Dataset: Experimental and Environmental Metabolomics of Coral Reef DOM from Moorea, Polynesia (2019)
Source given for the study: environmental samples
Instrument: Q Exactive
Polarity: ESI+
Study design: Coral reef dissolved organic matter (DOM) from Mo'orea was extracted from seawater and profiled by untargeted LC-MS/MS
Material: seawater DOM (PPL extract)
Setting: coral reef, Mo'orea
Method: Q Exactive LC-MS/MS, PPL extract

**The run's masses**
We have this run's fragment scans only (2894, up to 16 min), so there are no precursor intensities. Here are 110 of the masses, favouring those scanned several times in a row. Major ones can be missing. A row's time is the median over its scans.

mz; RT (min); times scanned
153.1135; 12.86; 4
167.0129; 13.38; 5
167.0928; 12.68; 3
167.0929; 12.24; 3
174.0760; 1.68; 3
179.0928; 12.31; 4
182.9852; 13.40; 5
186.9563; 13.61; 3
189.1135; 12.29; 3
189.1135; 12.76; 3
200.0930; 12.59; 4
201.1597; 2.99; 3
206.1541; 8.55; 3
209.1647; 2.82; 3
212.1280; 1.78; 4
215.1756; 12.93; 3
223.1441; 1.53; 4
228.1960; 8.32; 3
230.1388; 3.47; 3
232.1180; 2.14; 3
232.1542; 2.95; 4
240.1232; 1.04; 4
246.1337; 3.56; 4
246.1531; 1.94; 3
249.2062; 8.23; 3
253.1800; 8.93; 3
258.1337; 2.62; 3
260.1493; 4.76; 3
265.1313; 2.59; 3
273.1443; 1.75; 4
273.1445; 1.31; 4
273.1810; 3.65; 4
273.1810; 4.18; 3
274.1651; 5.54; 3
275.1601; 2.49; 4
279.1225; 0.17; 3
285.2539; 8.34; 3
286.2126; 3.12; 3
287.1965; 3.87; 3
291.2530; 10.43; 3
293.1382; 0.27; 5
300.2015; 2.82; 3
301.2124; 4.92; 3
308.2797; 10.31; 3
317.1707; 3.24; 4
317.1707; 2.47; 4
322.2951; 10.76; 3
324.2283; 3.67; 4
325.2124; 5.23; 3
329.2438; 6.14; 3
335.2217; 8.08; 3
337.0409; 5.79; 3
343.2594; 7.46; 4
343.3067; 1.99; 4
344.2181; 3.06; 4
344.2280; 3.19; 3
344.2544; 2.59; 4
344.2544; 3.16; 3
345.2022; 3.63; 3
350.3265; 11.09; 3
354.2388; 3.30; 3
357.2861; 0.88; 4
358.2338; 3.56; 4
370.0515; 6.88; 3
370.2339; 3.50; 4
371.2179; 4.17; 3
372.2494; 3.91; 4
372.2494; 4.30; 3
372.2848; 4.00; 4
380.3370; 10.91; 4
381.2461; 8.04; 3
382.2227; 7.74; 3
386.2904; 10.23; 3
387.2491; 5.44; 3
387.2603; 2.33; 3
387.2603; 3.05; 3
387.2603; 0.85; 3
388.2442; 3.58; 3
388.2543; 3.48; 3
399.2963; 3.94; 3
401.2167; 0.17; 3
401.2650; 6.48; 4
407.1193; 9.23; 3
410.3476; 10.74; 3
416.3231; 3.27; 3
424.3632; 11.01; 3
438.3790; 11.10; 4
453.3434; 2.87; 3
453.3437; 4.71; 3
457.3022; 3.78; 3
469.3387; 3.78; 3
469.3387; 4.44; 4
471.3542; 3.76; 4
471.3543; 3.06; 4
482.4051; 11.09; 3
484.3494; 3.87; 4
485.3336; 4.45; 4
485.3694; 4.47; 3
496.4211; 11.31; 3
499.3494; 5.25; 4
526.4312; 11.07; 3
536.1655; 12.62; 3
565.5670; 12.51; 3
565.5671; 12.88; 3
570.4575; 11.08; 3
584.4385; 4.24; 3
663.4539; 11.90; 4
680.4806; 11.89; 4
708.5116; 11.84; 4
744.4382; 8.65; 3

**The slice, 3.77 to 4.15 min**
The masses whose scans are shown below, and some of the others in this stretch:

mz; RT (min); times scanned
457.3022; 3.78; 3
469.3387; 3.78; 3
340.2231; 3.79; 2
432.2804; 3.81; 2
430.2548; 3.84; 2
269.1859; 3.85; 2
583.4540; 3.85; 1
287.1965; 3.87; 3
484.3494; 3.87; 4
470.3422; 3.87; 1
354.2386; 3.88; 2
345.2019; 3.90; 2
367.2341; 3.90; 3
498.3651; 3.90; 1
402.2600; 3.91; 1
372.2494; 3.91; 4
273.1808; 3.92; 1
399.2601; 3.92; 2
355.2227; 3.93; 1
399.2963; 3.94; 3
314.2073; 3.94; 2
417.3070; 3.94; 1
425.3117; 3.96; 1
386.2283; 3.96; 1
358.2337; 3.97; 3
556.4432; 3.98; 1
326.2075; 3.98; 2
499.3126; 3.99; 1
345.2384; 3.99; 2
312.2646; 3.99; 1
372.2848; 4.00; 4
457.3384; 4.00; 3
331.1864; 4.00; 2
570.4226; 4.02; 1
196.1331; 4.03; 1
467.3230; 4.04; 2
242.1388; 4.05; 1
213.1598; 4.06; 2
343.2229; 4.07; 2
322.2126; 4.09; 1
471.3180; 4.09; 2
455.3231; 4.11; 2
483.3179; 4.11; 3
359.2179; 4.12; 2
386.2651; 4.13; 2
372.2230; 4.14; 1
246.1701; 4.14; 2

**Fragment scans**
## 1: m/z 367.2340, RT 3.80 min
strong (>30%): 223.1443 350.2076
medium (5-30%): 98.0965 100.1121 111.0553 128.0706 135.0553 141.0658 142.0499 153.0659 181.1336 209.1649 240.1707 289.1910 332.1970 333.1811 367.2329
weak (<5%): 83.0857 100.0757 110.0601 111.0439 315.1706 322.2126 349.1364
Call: Ion C18H31N4O4+, likely [M+H]+ of C18H30N4O4; structure open.
Peaks:
- 98.0965 = C6H12N+
- 100.0757 = C5H10NO+
- 100.1121 = C6H14N+
- 111.0553 = C5H7N2O+
- 135.0553 = C7H7N2O+
- 141.0658 = C6H9N2O2+
- 142.0499 = C6H8NO3+
- 153.0659 = C7H9N2O2+
- 181.1336 = C10H17N2O+
- 209.1649 = C12H21N2O+
- 223.1443 = C12H19N2O2+
- 240.1707 = C12H22N3O2+
- 289.1910 = C17H25N2O2+ (CH6N2O2 lost)
- 322.2126 = C17H28N3O3+ (CH3NO lost)
- 332.1970 = C18H26N3O3+ (H2O + NH3 lost)
- 350.2076 = C18H28N3O4+ (NH3 lost)
- 367.2329 = precursor

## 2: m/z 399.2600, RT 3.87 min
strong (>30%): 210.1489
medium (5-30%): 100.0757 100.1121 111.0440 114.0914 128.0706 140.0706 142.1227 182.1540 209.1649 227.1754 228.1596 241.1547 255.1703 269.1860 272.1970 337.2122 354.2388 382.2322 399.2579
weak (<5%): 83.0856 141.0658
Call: Ion C19H35N4O5+, likely [M+H]+ of C19H34N4O5; structure open.
Peaks:
- 100.0757 = C5H10NO+
- 100.1121 = C6H14N+
- 111.0440 = C6H7O2+
- 114.0914 = C6H12NO+
- 140.0706 = C7H10NO2+
- 142.1227 = C8H16NO+
- 182.1540 = C11H20NO+
- 209.1649 = C12H21N2O+
- 210.1489 = C12H20NO2+
- 227.1754 = C12H23N2O2+
- 228.1596 = C12H22NO3+
- 241.1547 = C12H21N2O3+
- 255.1703 = C13H23N2O3+
- 269.1860 = C14H25N2O3+
- 272.1970 = C13H26N3O3+
- 337.2122 = C18H29N2O4+ (CH6N2O lost)
- 354.2388 = C18H32N3O4+ (CH3NO lost)
- 399.2579 = precursor

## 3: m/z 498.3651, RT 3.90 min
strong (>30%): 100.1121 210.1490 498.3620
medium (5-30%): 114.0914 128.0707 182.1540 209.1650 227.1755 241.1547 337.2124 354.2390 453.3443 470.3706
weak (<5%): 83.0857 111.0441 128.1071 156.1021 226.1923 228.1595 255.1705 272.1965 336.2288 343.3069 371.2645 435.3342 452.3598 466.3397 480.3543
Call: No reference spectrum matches. Formula: undetermined. Neutral losses: CO to 470.3706, CH3NO to 453.3443. By mass alone: 156.1021 C8H14NO2+, 128.1071 C7H14NO+, 114.0914 C6H12NO+, 111.0441 C6H7O2+, 100.1121 C6H14N+, 83.0857 C6H11+.

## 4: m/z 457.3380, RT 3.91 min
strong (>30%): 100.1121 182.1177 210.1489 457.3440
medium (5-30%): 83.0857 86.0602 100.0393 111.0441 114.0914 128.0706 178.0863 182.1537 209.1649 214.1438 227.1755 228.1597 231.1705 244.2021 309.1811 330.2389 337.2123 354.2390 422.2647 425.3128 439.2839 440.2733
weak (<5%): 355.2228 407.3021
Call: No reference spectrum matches. Formula: undetermined. Neutral losses: CH4O to 425.3128. By mass alone: 114.0914 C6H12NO+, 111.0441 C6H7O2+, 100.1121 C6H14N+, 100.0393 C4H6NO2+, 86.0602 C4H8NO+, 83.0857 C6H11+.

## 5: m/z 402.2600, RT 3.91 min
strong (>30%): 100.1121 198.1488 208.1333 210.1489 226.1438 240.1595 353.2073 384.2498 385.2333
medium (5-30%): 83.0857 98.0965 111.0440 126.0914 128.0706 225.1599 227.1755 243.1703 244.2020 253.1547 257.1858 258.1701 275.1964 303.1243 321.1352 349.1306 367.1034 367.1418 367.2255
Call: Ion C19H36N3O6+, likely [M+H]+ of C19H35N3O6; structure open.
Peaks:
- 83.0857 = C6H11+
- 98.0965 = C6H12N+
- 100.1121 = C6H14N+
- 111.0440 = C6H7O2+
- 126.0914 = C7H12NO+
- 198.1488 = C11H20NO2+
- 208.1333 = C12H18NO2+
- 210.1489 = C12H20NO2+
- 225.1599 = C12H21N2O2+
- 226.1438 = C12H20NO3+
- 227.1755 = C12H23N2O2+
- 240.1595 = C13H22NO3+
- 243.1703 = C12H23N2O3+
- 244.2020 = C12H26N3O2+
- 253.1547 = C13H21N2O3+
- 257.1858 = C13H25N2O3+
- 258.1701 = C13H24NO4+
- 275.1964 = C13H27N2O4+
- 353.2073 = C18H29N2O5+
- 384.2498 = C19H34N3O5+ (H2O lost)
- 385.2333 = C19H33N2O6+ (NH3 lost)

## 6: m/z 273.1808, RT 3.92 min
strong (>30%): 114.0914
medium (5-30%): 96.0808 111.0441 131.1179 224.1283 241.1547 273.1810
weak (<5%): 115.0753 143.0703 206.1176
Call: Ion C13H25N2O4+, likely [M+H]+ of C13H24N2O4; structure open.
Candidates for C13H24N2O4 [M+H]+, with the chance of each:
- 0.07 NC(=O)CCCCCNC(=O)CCCCCC(=O)O (in silico)
- 0.05 COC(=O)CCCCC(=O)NCCCCCC(N)=O (in silico)
- 0.88 not listed
Peaks:
- 96.0808 = C6H10N+
- 111.0441 = C6H7O2+
- 114.0914 = C6H12NO+
- 115.0753 = C6H11O2+
- 131.1179 = C6H15N2O+
- 143.0703 = C7H11O3+
- 206.1176 = C12H16NO2+
- 224.1283 = C12H18NO3+
- 241.1547 = C12H21N2O3+ (CH4O lost)
- 273.1810 = precursor

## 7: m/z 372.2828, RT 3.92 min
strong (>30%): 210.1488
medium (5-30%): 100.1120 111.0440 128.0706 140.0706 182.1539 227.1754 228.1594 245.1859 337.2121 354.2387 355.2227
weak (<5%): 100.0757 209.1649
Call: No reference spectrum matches. Formula: undetermined. By mass alone: 140.0706 C7H10NO2+, 111.0440 C6H7O2+, 100.1120 C6H14N+.

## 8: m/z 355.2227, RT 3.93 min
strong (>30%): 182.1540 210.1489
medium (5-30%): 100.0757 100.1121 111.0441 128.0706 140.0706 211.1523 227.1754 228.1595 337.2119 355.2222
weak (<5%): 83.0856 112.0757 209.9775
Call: The ion is C18H31N2O5+.
Peaks:
- 100.0757 = C5H10NO+
- 100.1121 = C6H14N+
- 111.0441 = C6H7O2+
- 140.0706 = C7H10NO2+
- 182.1540 = C11H20NO+
- 210.1489 = C12H20NO2+
- 227.1754 = C12H23N2O2+
- 228.1595 = C12H22NO3+
- 337.2119 = C18H29N2O4+ (H2O lost)
- 355.2222 = precursor

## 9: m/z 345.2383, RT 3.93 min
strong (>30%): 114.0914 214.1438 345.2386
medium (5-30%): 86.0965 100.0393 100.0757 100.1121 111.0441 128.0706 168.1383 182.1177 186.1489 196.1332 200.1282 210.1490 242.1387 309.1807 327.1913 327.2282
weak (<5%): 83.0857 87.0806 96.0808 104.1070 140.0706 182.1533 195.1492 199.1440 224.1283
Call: Ion C17H33N2O5+, likely [M+H]+ of C17H32N2O5; structure open.
Peaks:
- 86.0965 = C5H12N+
- 100.0393 = C4H6NO2+
- 100.0757 = C5H10NO+
- 100.1121 = C6H14N+
- 111.0441 = C6H7O2+
- 114.0914 = C6H12NO+
- 140.0706 = C7H10NO2+
- 168.1383 = C10H18NO+
- 182.1177 = C10H16NO2+
- 182.1533 = C11H20NO+
- 186.1489 = C10H20NO2+
- 195.1492 = C11H19N2O+
- 196.1332 = C11H18NO2+
- 200.1282 = C10H18NO3+
- 210.1490 = C12H20NO2+
- 214.1438 = C11H20NO3+
- 242.1387 = C12H20NO4+
- 327.2282 = C17H31N2O4+ (H2O lost)
- 345.2386 = precursor

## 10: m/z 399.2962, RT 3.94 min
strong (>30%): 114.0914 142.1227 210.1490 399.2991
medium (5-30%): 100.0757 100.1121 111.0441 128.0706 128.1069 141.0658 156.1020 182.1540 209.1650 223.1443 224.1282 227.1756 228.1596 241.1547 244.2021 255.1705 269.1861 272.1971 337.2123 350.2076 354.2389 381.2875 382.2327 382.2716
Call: Ion C20H39N4O4+, likely [M+H]+ of C20H38N4O4; structure open.
Peaks:
- 100.0757 = C5H10NO+
- 100.1121 = C6H14N+
- 111.0441 = C6H7O2+
- 114.0914 = C6H12NO+
- 128.1069 = C7H14NO+
- 141.0658 = C6H9N2O2+
- 142.1227 = C8H16NO+
- 156.1020 = C8H14NO2+
- 182.1540 = C11H20NO+
- 209.1650 = C12H21N2O+
- 210.1490 = C12H20NO2+
- 223.1443 = C12H19N2O2+
- 224.1282 = C12H18NO3+
- 227.1756 = C12H23N2O2+
- 228.1596 = C12H22NO3+
- 241.1547 = C12H21N2O3+
- 244.2021 = C12H26N3O2+
- 255.1705 = C13H23N2O3+
- 269.1861 = C14H25N2O3+
- 272.1971 = C13H26N3O3+
- 354.2389 = C18H32N3O4+ (C2H7N lost)
- 381.2875 = C20H37N4O3+ (H2O lost)
- 382.2716 = C20H36N3O4+ (NH3 lost)
- 399.2991 = precursor

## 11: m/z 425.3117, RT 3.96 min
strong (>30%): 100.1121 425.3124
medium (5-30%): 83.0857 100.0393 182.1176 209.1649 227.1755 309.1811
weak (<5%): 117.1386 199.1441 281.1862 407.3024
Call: Ion C22H41N4O4+, likely [M+H]+ of C22H40N4O4; structure open.
Peaks:
- 83.0857 = C6H11+
- 100.0393 = C4H6NO2+
- 100.1121 = C6H14N+
- 117.1386 = C6H17N2+
- 182.1176 = C10H16NO2+
- 199.1441 = C10H19N2O2+
- 209.1649 = C12H21N2O+
- 227.1755 = C12H23N2O2+
- 281.1862 = C15H25N2O3+
- 309.1811 = C16H25N2O4+
- 407.3024 = C22H39N4O3+ (H2O lost)
- 425.3124 = precursor

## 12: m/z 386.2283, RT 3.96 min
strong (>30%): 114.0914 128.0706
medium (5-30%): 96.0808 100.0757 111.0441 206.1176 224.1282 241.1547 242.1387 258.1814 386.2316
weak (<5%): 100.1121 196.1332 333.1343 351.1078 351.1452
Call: Ion C18H32N3O6+, likely [M+H]+ of C18H31N3O6; structure open.
Peaks:
- 96.0808 = C6H10N+
- 100.0757 = C5H10NO+
- 111.0441 = C6H7O2+
- 114.0914 = C6H12NO+
- 196.1332 = C11H18NO2+
- 206.1176 = C12H16NO2+
- 224.1282 = C12H18NO3+
- 241.1547 = C12H21N2O3+
- 242.1387 = C12H20NO4+
- 258.1814 = C12H24N3O3+
- 386.2316 = precursor

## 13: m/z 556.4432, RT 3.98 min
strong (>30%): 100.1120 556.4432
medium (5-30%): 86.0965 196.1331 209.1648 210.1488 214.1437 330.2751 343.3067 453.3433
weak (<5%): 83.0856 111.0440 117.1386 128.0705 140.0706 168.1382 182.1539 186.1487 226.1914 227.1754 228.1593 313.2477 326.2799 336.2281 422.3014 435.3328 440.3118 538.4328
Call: Ion C29H58N5O5+, likely [M+H]+ of C29H57N5O5; structure open.
Peaks:
- 83.0856 = C6H11+
- 86.0965 = C5H12N+
- 100.1120 = C6H14N+
- 111.0440 = C6H7O2+
- 140.0706 = C7H10NO2+
- 168.1382 = C10H18NO+
- 182.1539 = C11H20NO+
- 196.1331 = C11H18NO2+
- 209.1648 = C12H21N2O+
- 210.1488 = C12H20NO2+
- 214.1437 = C11H20NO3+
- 226.1914 = C12H24N3O+
- 227.1754 = C12H23N2O2+
- 228.1593 = C12H22NO3+
- 326.2799 = C18H36N3O2+
- 330.2751 = C17H36N3O3+
- 343.3067 = C18H39N4O2+
- 440.3118 = C23H42N3O5+
- 453.3433 = C24H45N4O4+
- 538.4328 = C29H56N5O4+ (H2O lost)
- 556.4432 = precursor

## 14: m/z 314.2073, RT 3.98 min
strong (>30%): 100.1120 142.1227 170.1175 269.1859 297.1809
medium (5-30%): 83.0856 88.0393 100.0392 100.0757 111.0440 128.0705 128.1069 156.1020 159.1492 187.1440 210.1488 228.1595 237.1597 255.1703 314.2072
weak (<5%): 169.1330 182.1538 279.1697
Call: The ion is C15H28N3O4+.
Peaks:
- 83.0856 = C6H11+
- 88.0393 = C3H6NO2+
- 100.0392 = C4H6NO2+
- 100.0757 = C5H10NO+
- 100.1120 = C6H14N+
- 111.0440 = C6H7O2+
- 128.1069 = C7H14NO+
- 142.1227 = C8H16NO+
- 156.1020 = C8H14NO2+
- 159.1492 = C8H19N2O+
- 170.1175 = C9H16NO2+
- 187.1440 = C9H19N2O2+
- 210.1488 = C12H20NO2+
- 228.1595 = C12H22NO3+ (C3H6N2O lost)
- 237.1597 = C13H21N2O2+ (C2H7NO2 lost)
- 255.1703 = C13H23N2O3+ (C2H5NO lost)
- 269.1859 = C14H25N2O3+ (CH3NO lost)
- 297.1809 = C15H25N2O4+ (NH3 lost)
- 314.2072 = precursor

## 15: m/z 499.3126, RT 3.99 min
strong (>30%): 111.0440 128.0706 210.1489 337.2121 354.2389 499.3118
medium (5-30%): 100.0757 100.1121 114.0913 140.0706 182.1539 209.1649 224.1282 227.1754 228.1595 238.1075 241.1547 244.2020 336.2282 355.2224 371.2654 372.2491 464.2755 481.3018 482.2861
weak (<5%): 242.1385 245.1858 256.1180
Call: Ion C24H43N4O7+, likely [M+H]+ of C24H42N4O7; structure open.
Peaks:
- 100.0757 = C5H10NO+
- 100.1121 = C6H14N+
- 111.0440 = C6H7O2+
- 114.0913 = C6H12NO+
- 140.0706 = C7H10NO2+
- 182.1539 = C11H20NO+
- 209.1649 = C12H21N2O+
- 210.1489 = C12H20NO2+
- 224.1282 = C12H18NO3+
- 227.1754 = C12H23N2O2+
- 228.1595 = C12H22NO3+
- 238.1075 = C12H16NO4+
- 241.1547 = C12H21N2O3+
- 244.2020 = C12H26N3O2+
- 256.1180 = C12H18NO5+
- 336.2282 = C18H30N3O3+
- 337.2121 = C18H29N2O4+
- 354.2389 = C18H32N3O4+
- 355.2224 = C18H31N2O5+
- 371.2654 = C18H35N4O4+
- 372.2491 = C18H34N3O5+
- 464.2755 = C24H38N3O6+ (H2O + NH3 lost)
- 481.3018 = C24H41N4O6+ (H2O lost)
- 482.2861 = C24H40N3O7+ (NH3 lost)
- 499.3118 = precursor

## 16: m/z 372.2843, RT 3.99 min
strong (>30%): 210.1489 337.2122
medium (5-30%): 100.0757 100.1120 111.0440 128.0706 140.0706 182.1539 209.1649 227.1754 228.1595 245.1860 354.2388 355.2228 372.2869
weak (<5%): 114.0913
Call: Tentative composition C19H38N3O4+.
Peaks:
- 100.0757 = C5H10NO+
- 100.1120 = C6H14N+
- 111.0440 = C6H7O2+
- 140.0706 = C7H10NO2+
- 182.1539 = C11H20NO+
- 209.1649 = C12H21N2O+
- 210.1489 = C12H20NO2+
- 227.1754 = C12H23N2O2+
- 228.1595 = C12H22NO3+
- 245.1860 = C12H25N2O3+
- 372.2869 = precursor

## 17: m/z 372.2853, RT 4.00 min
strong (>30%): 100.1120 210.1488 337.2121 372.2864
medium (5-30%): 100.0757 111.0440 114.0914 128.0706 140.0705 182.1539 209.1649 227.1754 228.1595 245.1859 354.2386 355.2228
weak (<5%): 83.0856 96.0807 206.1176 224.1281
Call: Tentative composition C19H38N3O4+.
Peaks:
- 100.0757 = C5H10NO+
- 100.1120 = C6H14N+
- 111.0440 = C6H7O2+
- 114.0914 = C6H12NO+
- 140.0705 = C7H10NO2+
- 182.1539 = C11H20NO+
- 209.1649 = C12H21N2O+
- 210.1488 = C12H20NO2+
- 227.1754 = C12H23N2O2+
- 228.1595 = C12H22NO3+
- 245.1859 = C12H25N2O3+
- 372.2864 = precursor

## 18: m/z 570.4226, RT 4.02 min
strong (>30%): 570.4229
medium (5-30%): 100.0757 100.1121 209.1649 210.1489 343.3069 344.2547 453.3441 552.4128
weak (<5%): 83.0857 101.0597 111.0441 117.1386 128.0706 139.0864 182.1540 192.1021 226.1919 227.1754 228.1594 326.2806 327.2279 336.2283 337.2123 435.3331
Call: Ion C29H56N5O6+, likely [M+H]+ of C29H55N5O6; structure open.
Peaks:
- 83.0857 = C6H11+
- 100.0757 = C5H10NO+
- 100.1121 = C6H14N+
- 111.0441 = C6H7O2+
- 139.0864 = C7H11N2O+
- 182.1540 = C11H20NO+
- 192.1021 = C11H14NO2+
- 209.1649 = C12H21N2O+
- 210.1489 = C12H20NO2+
- 226.1919 = C12H24N3O+
- 227.1754 = C12H23N2O2+
- 228.1594 = C12H22NO3+
- 326.2806 = C18H36N3O2+
- 336.2283 = C18H30N3O3+
- 337.2123 = C18H29N2O4+
- 343.3069 = C18H39N4O2+
- 344.2547 = C17H34N3O4+
- 435.3331 = C24H43N4O3+
- 453.3441 = C24H45N4O4+
- 552.4128 = C29H54N5O5+ (H2O lost)
- 570.4229 = precursor

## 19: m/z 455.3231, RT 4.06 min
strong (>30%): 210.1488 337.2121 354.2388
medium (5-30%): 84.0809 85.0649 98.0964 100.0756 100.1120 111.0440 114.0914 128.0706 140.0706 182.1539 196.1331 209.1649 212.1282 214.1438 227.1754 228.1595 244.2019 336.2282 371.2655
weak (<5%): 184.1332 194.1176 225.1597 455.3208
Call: Ion C23H43N4O5+, likely [M+H]+ of C23H42N4O5; structure open.
Peaks:
- 84.0809 = C5H10N+
- 85.0649 = C5H9O+
- 98.0964 = C6H12N+
- 100.0756 = C5H10NO+
- 100.1120 = C6H14N+
- 111.0440 = C6H7O2+
- 114.0914 = C6H12NO+
- 140.0706 = C7H10NO2+
- 182.1539 = C11H20NO+
- 196.1331 = C11H18NO2+
- 209.1649 = C12H21N2O+
- 210.1488 = C12H20NO2+
- 212.1282 = C11H18NO3+
- 214.1438 = C11H20NO3+
- 227.1754 = C12H23N2O2+
- 228.1595 = C12H22NO3+
- 244.2019 = C12H26N3O2+
- 336.2282 = C18H30N3O3+
- 337.2121 = C18H29N2O4+
- 354.2388 = C18H32N3O4+
- 371.2655 = C18H35N4O4+ (C5H8O lost)
- 455.3208 = precursor

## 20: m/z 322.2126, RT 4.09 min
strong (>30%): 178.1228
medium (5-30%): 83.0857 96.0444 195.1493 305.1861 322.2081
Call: Tentative composition C17H28N3O3+.
Peaks:
- 83.0857 = C6H11+
- 96.0444 = C5H6NO+
- 178.1228 = C11H16NO+
- 195.1493 = C11H19N2O+
- 305.1861 = C17H25N2O3+ (NH3 lost)

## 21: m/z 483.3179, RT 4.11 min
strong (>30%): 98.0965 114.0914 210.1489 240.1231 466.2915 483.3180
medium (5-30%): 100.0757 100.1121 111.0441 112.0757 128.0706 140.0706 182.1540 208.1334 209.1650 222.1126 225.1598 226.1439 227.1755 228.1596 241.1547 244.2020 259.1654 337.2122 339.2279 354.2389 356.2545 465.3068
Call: The ion is C24H43N4O6+.
Peaks:
- 98.0965 = C6H12N+
- 100.0757 = C5H10NO+
- 100.1121 = C6H14N+
- 111.0441 = C6H7O2+
- 112.0757 = C6H10NO+
- 114.0914 = C6H12NO+
- 140.0706 = C7H10NO2+
- 182.1540 = C11H20NO+
- 208.1334 = C12H18NO2+
- 209.1650 = C12H21N2O+
- 210.1489 = C12H20NO2+
- 222.1126 = C12H16NO3+
- 225.1598 = C12H21N2O2+
- 226.1439 = C12H20NO3+
- 227.1755 = C12H23N2O2+
- 228.1596 = C12H22NO3+
- 240.1231 = C12H18NO4+
- 241.1547 = C12H21N2O3+
- 244.2020 = C12H26N3O2+
- 259.1654 = C12H23N2O4+
- 337.2122 = C18H29N2O4+
- 339.2279 = C18H31N2O4+
- 354.2389 = C18H32N3O4+
- 356.2545 = C18H34N3O4+
- 465.3068 = C24H41N4O5+ (H2O lost)
- 466.2915 = C24H40N3O6+ (NH3 lost)
- 483.3180 = precursor

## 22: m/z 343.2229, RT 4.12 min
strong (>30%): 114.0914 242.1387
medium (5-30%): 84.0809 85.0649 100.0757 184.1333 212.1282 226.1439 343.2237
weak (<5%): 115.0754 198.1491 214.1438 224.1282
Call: Ion C17H31N2O5+, likely [M+H]+ of C17H30N2O5; structure open.
Peaks:
- 84.0809 = C5H10N+
- 85.0649 = C5H9O+
- 100.0757 = C5H10NO+
- 114.0914 = C6H12NO+
- 184.1333 = C10H18NO2+
- 198.1491 = C11H20NO2+
- 212.1282 = C11H18NO3+
- 214.1438 = C11H20NO3+
- 224.1282 = C12H18NO3+
- 226.1439 = C12H20NO3+
- 242.1387 = C12H20NO4+
- 343.2237 = precursor

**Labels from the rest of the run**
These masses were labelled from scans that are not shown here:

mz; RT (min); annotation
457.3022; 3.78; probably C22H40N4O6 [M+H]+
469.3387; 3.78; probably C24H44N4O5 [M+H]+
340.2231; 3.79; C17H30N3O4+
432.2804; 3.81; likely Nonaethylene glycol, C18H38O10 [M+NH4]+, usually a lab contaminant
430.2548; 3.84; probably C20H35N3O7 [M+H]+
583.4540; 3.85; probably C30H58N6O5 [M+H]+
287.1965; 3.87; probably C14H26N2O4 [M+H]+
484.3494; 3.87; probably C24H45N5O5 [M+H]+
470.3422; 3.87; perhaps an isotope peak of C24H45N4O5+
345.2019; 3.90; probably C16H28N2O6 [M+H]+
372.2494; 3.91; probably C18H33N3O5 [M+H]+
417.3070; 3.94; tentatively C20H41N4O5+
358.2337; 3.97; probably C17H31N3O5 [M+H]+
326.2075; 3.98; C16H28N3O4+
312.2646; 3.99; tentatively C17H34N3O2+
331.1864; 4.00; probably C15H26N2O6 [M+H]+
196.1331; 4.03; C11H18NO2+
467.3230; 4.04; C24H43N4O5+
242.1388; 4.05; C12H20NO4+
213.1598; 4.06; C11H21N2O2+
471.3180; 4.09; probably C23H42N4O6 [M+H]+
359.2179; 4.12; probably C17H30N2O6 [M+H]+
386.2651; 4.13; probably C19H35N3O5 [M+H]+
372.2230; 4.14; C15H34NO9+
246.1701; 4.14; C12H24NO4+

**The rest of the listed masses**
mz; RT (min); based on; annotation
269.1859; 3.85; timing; probably [M+H-H2O]+ of the molecule that gives 287.1965 (C14H26N2O4)
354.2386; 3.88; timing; probably [M+H-H2O]+ of the molecule that gives 372.2494 (C18H33N3O5)
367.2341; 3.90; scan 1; probably C18H30N4O4 [M+H]+
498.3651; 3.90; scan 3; no label
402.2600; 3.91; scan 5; probably C19H35N3O6 [M+H]+
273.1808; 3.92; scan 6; probably C13H24N2O4 [M+H]+
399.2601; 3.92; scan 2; probably C19H34N4O5 [M+H]+
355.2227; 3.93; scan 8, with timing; probably [M+H-NH3]+ of the molecule that gives 372.2494 (C18H33N3O5)
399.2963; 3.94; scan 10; probably C20H38N4O4 [M+H]+
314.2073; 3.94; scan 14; C15H28N3O4+
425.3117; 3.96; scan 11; probably C22H40N4O4 [M+H]+
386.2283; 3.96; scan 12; probably C18H31N3O6 [M+H]+
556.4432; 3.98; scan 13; probably C29H57N5O5 [M+H]+
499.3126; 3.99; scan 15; probably C24H42N4O7 [M+H]+
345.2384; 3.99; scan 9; probably C17H32N2O5 [M+H]+
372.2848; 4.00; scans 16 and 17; tentatively C19H38N3O4+
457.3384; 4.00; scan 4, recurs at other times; no label (perhaps background, or a peak's tail)
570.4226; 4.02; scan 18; probably C29H55N5O6 [M+H]+
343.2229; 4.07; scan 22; probably C17H30N2O5 [M+H]+
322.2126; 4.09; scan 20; tentatively C17H28N3O3+
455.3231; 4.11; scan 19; probably C23H42N4O5 [M+H]+
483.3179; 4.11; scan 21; C24H43N4O6+

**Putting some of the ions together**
- At 3.87 min, 2 masses probably come from one molecule, C14H26N2O4: 287.1965 [M+H]+ and 269.1859 [M+H-H2O]+.
- At 3.91 min, 3 masses probably come from one molecule, C18H33N3O5: 372.2494 [M+H]+, 354.2386 [M+H-H2O]+ and 355.2227 [M+H-NH3]+.